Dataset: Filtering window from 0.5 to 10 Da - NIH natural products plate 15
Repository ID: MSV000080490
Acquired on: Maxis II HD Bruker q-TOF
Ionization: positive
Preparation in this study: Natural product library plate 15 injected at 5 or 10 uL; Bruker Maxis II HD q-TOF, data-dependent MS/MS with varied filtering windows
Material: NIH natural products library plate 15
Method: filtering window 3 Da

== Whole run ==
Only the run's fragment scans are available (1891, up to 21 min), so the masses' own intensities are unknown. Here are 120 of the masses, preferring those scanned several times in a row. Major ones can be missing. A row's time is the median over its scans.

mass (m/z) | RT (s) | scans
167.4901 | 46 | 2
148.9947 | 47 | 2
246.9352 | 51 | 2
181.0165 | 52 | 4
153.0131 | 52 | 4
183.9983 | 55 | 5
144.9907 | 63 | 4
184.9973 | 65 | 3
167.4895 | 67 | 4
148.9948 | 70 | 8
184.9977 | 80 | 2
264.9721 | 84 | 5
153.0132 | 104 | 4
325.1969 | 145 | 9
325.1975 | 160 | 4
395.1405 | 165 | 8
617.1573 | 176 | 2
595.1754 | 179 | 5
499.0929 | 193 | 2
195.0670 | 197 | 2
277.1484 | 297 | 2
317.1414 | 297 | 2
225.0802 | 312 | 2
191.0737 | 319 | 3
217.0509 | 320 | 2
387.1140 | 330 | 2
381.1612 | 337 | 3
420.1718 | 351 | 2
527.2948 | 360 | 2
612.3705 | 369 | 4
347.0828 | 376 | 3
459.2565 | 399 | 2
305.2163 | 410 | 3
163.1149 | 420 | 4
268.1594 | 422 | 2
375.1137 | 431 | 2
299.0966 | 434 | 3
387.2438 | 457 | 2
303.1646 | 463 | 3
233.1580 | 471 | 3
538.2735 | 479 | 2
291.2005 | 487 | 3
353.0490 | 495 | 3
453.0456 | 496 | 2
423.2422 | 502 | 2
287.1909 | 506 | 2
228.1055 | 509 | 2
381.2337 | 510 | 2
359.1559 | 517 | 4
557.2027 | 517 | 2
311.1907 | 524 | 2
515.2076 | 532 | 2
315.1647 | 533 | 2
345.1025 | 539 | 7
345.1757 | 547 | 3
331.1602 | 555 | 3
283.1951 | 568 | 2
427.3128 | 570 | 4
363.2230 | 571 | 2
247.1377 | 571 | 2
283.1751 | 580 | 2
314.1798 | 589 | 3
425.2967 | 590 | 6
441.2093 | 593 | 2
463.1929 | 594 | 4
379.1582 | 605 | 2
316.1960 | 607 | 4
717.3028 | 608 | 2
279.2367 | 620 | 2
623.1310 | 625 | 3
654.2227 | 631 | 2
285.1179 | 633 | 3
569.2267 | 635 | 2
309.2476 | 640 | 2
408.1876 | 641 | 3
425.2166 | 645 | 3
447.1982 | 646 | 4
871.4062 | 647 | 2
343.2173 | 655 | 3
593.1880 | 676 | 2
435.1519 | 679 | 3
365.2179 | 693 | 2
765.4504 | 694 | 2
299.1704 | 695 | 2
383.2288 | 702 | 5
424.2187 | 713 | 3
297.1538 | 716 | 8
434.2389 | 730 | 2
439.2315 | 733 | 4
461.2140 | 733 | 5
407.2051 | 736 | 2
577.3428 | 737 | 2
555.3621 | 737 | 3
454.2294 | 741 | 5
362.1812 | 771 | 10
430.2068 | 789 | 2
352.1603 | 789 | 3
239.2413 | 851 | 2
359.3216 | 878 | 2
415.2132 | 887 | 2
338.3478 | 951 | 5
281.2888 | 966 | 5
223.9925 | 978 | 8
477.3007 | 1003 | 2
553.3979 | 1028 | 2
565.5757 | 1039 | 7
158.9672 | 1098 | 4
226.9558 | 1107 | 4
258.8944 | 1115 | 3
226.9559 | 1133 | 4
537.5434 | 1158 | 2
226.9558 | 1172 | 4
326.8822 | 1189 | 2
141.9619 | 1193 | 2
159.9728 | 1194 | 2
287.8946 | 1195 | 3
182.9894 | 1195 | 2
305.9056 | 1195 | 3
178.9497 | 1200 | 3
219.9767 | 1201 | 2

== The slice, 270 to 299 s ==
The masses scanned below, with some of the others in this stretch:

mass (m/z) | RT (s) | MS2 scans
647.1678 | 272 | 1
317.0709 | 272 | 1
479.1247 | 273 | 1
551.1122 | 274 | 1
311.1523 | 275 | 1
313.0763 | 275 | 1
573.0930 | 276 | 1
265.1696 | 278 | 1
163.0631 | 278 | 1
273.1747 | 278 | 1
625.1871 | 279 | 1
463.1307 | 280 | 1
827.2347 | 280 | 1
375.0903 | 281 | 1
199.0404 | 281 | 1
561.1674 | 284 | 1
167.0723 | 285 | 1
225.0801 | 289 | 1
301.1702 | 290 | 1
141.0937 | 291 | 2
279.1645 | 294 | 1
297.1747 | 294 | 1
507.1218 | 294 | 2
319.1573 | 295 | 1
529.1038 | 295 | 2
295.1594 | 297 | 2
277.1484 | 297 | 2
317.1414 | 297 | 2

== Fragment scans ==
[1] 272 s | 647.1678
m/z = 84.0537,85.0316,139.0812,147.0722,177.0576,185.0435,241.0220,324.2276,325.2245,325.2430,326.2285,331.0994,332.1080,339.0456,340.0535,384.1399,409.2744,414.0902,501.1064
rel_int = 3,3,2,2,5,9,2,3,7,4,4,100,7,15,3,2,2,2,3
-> [M+Na]+ of C28H32O16; a weak lead is Isorhamnetin 3-O-neohesperidoside, COc1cc(-c2oc3cc(O)cc(O)c3c(=O)c2OC2OC(CO)C(O)C(O)C2OC2OC(C)C(O)C(O)C2O)ccc1O or something close to it. A better scan would help confirm this.
Possible structures for C28H32O16 [M+Na]+ (probability): 0.21 Isorhamnetin 3-O-neohesperidoside, COc1cc(-c2oc3cc(O)cc(O)c3c(=O)c2OC2OC(CO)C(O)C(O)C2OC2OC(C)C(O)C(O)C2O)ccc1O; 0.03 COc1cc(-c2oc3cc(O)cc(O)c3c(=O)c2OC2OC(CO)C(OC3OC(C)C(O)C(O)C3O)C(O)C2O)ccc1O; 0.03 COc1cc(-c2oc3cc(O)cc(O)c3c(=O)c2OC2OC(C)C(O)C(O)C2OC2OC(CO)C(O)C(O)C2O)ccc1O; 0.73 not listed

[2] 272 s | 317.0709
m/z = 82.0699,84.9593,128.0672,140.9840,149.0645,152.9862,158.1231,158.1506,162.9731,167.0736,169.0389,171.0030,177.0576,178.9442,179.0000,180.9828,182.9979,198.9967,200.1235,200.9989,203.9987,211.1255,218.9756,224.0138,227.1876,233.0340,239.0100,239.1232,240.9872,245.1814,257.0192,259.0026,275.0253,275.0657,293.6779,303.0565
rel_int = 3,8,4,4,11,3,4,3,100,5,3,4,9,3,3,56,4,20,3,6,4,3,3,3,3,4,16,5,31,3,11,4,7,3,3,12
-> Reads as inorganic or metal-containing ion. A better scan would help confirm this.

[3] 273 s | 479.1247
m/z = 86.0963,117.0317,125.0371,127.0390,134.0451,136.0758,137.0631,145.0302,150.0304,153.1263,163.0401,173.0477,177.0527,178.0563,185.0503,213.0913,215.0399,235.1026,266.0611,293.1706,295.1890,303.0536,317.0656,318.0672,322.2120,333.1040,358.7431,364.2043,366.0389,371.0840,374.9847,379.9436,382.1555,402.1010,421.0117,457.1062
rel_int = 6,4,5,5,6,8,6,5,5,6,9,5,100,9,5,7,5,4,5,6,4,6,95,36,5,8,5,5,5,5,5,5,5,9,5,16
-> Tentative composition C22H23O12+. Much of the strong signal is not assigned to this ion.

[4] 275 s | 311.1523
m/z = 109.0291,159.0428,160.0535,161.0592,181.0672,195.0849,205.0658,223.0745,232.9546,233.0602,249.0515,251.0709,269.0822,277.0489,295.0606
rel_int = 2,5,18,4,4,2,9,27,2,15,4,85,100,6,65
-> Reads as metal adduct ion.

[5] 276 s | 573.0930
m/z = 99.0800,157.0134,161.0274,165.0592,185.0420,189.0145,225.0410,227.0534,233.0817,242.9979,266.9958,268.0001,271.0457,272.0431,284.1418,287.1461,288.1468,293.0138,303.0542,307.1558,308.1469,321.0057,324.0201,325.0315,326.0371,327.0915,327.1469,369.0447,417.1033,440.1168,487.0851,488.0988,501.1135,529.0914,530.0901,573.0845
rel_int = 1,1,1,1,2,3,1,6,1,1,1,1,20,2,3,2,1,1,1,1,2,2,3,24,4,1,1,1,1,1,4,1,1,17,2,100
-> [M+Na]+ of C24H22O15; a weak lead is Quercetin 3-O-malonylglucoside, O=C(O)CC(=O)OCC1OC(Oc2c(-c3ccc(O)c(O)c3)oc3cc(O)cc(O)c3c2=O)C(O)C(O)C1O or something close to it. Class: Flavonoids.
Assigned peaks: 185.0420: C6H10NaO5+; 225.0410: C10H9O6+; 227.0534: C8H12NaO6+; 233.0817: C13H13O4+; 271.0457: C11H11O8+; 325.0315: C15H10NaO7+; 487.0851: C21H20NaO12+ loss of C3H2O3; 573.0845: C24H22NaO15+ precursor

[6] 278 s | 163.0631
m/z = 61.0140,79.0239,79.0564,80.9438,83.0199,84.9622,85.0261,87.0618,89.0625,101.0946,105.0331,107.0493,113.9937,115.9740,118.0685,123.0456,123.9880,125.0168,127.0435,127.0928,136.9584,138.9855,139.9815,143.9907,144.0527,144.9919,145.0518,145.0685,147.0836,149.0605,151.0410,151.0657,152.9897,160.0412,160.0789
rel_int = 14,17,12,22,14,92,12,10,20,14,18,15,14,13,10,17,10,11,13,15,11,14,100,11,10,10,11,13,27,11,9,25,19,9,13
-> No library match. No formula scored well. Neutral losses: H2O to 145.0518, C2H2O3 to 89.0625. By mass alone: 123.0456 C7H7O2+.

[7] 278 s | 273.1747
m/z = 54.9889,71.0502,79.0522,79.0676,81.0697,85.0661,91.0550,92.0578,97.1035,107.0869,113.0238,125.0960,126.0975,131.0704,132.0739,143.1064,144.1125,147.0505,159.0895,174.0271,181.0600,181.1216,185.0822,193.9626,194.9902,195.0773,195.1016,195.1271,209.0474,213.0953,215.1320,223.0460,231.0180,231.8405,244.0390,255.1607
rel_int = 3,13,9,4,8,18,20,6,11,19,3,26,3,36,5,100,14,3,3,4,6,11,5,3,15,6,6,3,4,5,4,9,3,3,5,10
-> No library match. No formula scored well. By mass alone: 107.0869 C8H11+, 85.0661 C5H9O+, 81.0697 C6H9+, 71.0502 C4H7O+.

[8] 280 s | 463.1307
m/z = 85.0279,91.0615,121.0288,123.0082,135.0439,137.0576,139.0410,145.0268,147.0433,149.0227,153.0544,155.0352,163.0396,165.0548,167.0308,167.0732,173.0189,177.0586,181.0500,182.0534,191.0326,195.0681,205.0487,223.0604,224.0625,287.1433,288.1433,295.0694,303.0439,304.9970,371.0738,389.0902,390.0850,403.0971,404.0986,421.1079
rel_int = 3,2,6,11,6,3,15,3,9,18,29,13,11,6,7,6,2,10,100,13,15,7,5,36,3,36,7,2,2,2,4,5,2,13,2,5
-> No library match. Ranked ion formulas (unconfirmed): C20H23N4O7S+, score 0.20.

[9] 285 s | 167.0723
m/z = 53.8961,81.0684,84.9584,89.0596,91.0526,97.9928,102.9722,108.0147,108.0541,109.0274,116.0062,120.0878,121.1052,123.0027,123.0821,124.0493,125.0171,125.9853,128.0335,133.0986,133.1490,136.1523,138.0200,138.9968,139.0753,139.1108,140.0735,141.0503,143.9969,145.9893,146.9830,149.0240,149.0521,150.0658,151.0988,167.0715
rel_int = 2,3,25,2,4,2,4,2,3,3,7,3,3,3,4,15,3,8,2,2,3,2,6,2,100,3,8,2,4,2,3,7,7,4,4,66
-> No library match. Ranked ion formulas (unconfirmed): C9H11O3+, score 0.18.

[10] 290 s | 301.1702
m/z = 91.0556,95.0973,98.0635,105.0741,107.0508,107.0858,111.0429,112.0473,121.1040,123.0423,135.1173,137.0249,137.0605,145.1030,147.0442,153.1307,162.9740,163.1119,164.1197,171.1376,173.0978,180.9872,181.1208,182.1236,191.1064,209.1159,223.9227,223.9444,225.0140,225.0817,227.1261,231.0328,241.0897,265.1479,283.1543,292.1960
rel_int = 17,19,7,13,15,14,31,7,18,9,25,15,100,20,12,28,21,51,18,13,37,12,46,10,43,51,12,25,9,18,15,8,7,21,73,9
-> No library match. No formula scored well. Neutral losses: 2 H2O to 265.1479, C6H12O6 to 121.1040. By mass alone: 135.1173 C10H15+, 107.0858 C8H11+, 91.0556 C7H7+.

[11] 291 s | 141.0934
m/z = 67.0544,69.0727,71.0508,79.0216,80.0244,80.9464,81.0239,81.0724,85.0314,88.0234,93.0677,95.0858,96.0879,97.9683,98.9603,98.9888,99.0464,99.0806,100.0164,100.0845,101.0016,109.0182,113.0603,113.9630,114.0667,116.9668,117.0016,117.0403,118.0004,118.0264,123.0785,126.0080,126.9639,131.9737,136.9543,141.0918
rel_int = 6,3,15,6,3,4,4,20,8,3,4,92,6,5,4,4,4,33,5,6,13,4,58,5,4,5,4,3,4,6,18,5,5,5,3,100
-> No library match. No formula scored well. Neutral losses: C2H4O2 to 81.0724.

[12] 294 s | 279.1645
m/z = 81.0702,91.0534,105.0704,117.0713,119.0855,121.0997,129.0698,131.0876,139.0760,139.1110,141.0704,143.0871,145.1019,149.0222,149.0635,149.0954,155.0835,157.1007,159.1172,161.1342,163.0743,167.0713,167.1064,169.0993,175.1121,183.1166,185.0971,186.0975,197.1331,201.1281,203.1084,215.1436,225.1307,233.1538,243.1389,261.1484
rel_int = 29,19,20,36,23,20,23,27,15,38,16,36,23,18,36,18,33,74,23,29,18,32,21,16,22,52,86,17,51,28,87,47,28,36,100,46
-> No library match. No formula scored well. Neutral losses: 3 H2O to 225.1307. By mass alone: 161.1342 C12H17+, 159.1172 C12H15+, 145.1019 C11H13+, 143.0871 C11H11+, 119.0855 C9H11+, 117.0713 C9H9+, 105.0704 C8H9+, 81.0702 C6H9+.

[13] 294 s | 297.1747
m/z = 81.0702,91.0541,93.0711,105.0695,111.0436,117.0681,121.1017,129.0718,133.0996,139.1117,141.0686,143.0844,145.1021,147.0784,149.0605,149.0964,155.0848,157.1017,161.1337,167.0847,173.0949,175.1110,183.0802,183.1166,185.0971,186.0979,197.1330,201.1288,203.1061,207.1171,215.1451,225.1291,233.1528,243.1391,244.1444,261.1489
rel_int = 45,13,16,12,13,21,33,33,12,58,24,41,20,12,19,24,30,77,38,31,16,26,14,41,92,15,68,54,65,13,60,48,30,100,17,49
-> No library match. No formula scored well. By mass alone: 161.1337 C12H17+, 145.1021 C11H13+, 121.1017 C9H13+, 93.0711 C7H9+, 91.0541 C7H7+, 81.0702 C6H9+.

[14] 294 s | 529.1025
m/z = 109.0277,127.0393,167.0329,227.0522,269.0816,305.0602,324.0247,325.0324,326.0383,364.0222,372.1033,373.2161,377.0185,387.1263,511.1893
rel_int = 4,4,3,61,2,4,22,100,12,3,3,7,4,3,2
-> [M+Na]+ of C23H22O13; a weak lead is Quercetin-3-O-glucosyl-6''-acetate, CC(=O)OCC1OC(Oc2c(-c3ccc(O)c(O)c3)oc3cc(O)cc(O)c3c2=O)C(O)C(O)C1O or something close to it. Class: Flavonoids.
Assigned peaks: 109.0277: C6H5O2+; 227.0522: C8H12NaO6+

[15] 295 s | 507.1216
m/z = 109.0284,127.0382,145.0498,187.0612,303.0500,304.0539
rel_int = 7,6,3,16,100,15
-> Comes out with scan 14, and the two masses fit one molecule, C23H22O13, as [M+Na]+ there and [M+H]+ here. Likely Quercetin-3-O-glucosyl-6''-acetate, CC(=O)OCC1OC(Oc2c(-c3ccc(O)c(O)c3)oc3cc(O)cc(O)c3c2=O)C(O)C(O)C1O or a close isomer (C23H22O13, [M+H]+). Class: Flavonoids.
Assigned peaks: 109.0284: C6H5O2+; 127.0382: C6H7O3+; 187.0612: C8H11O5+; 303.0500: C15H11O7+
Possible structures for C23H22O13 [M+H]+ (probability): 0.19 Quercetin-3-O-glucosyl-6''-acetate, CC(=O)OCC1OC(Oc2c(-c3ccc(O)c(O)c3)oc3cc(O)cc(O)c3c2=O)C(O)C(O)C1O; 0.81 not listed

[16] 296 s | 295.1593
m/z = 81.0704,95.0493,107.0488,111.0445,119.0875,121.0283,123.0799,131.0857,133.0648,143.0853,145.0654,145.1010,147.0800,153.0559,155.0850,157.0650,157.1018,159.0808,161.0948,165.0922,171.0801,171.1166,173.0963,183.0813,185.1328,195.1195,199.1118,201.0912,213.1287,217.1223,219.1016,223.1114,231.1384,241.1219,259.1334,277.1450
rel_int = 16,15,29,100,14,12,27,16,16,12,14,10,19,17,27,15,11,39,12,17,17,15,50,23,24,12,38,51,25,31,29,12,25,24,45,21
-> Likely calcium adduct ion: CaC15H27O3+.

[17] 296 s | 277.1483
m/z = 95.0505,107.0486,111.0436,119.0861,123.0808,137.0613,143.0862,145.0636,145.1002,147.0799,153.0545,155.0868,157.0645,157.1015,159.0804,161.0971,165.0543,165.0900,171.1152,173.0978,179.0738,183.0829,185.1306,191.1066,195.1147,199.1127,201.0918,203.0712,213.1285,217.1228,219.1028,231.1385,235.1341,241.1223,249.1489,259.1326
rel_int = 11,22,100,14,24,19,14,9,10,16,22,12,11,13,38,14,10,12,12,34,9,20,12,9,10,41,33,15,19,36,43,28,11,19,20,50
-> Likely calcium adduct ion: CaC15H25O2+.

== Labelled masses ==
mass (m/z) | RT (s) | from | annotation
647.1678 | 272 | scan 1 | tentatively Isorhamnetin 3-O-neohesperidoside or an isomer, C28H32O16 [M+Na]+
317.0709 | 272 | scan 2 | probably an inorganic or metal-containing ion
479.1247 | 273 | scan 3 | tentatively C22H23O12+ (the spectrum may be mixed)
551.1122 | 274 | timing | probably [M+H]+ of the molecule that gives 573.0930 (tentatively Quercetin 3-O-malonylglucoside or an isomer)
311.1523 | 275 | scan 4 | probably a metal adduct ion
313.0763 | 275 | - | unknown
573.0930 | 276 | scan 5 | tentatively Quercetin 3-O-malonylglucoside or an isomer, C24H22O15 [M+Na]+
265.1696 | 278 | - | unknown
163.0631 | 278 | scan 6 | unknown
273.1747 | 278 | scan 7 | unknown
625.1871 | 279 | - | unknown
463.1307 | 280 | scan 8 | unknown
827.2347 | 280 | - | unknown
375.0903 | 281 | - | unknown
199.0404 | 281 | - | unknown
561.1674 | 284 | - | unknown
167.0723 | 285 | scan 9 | unknown
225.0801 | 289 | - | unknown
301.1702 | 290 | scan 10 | unknown
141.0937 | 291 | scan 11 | unknown
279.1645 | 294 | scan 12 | unknown
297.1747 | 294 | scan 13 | unknown
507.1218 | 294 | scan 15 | likely Quercetin-3-O-glucosyl-6''-acetate or an isomer, C23H22O13 [M+H]+
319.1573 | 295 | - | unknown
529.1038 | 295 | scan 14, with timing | probably [M+Na]+ of the molecule that gives 507.1218 (likely Quercetin-3-O-glucosyl-6''-acetate or an isomer)
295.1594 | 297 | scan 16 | probably a calcium adduct ion
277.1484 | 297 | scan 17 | probably a calcium adduct ion
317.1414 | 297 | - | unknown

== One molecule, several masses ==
- At 276 s, 2 masses probably come from one molecule, tentatively Quercetin 3-O-malonylglucoside or an isomer (C24H22O15): 573.0930 [M+Na]+ and 551.1122 [M+H]+.
- At 294 s, 2 masses probably come from one molecule, likely Quercetin-3-O-glucosyl-6''-acetate or an isomer (C23H22O13): 507.1218 [M+H]+ and 529.1038 [M+Na]+.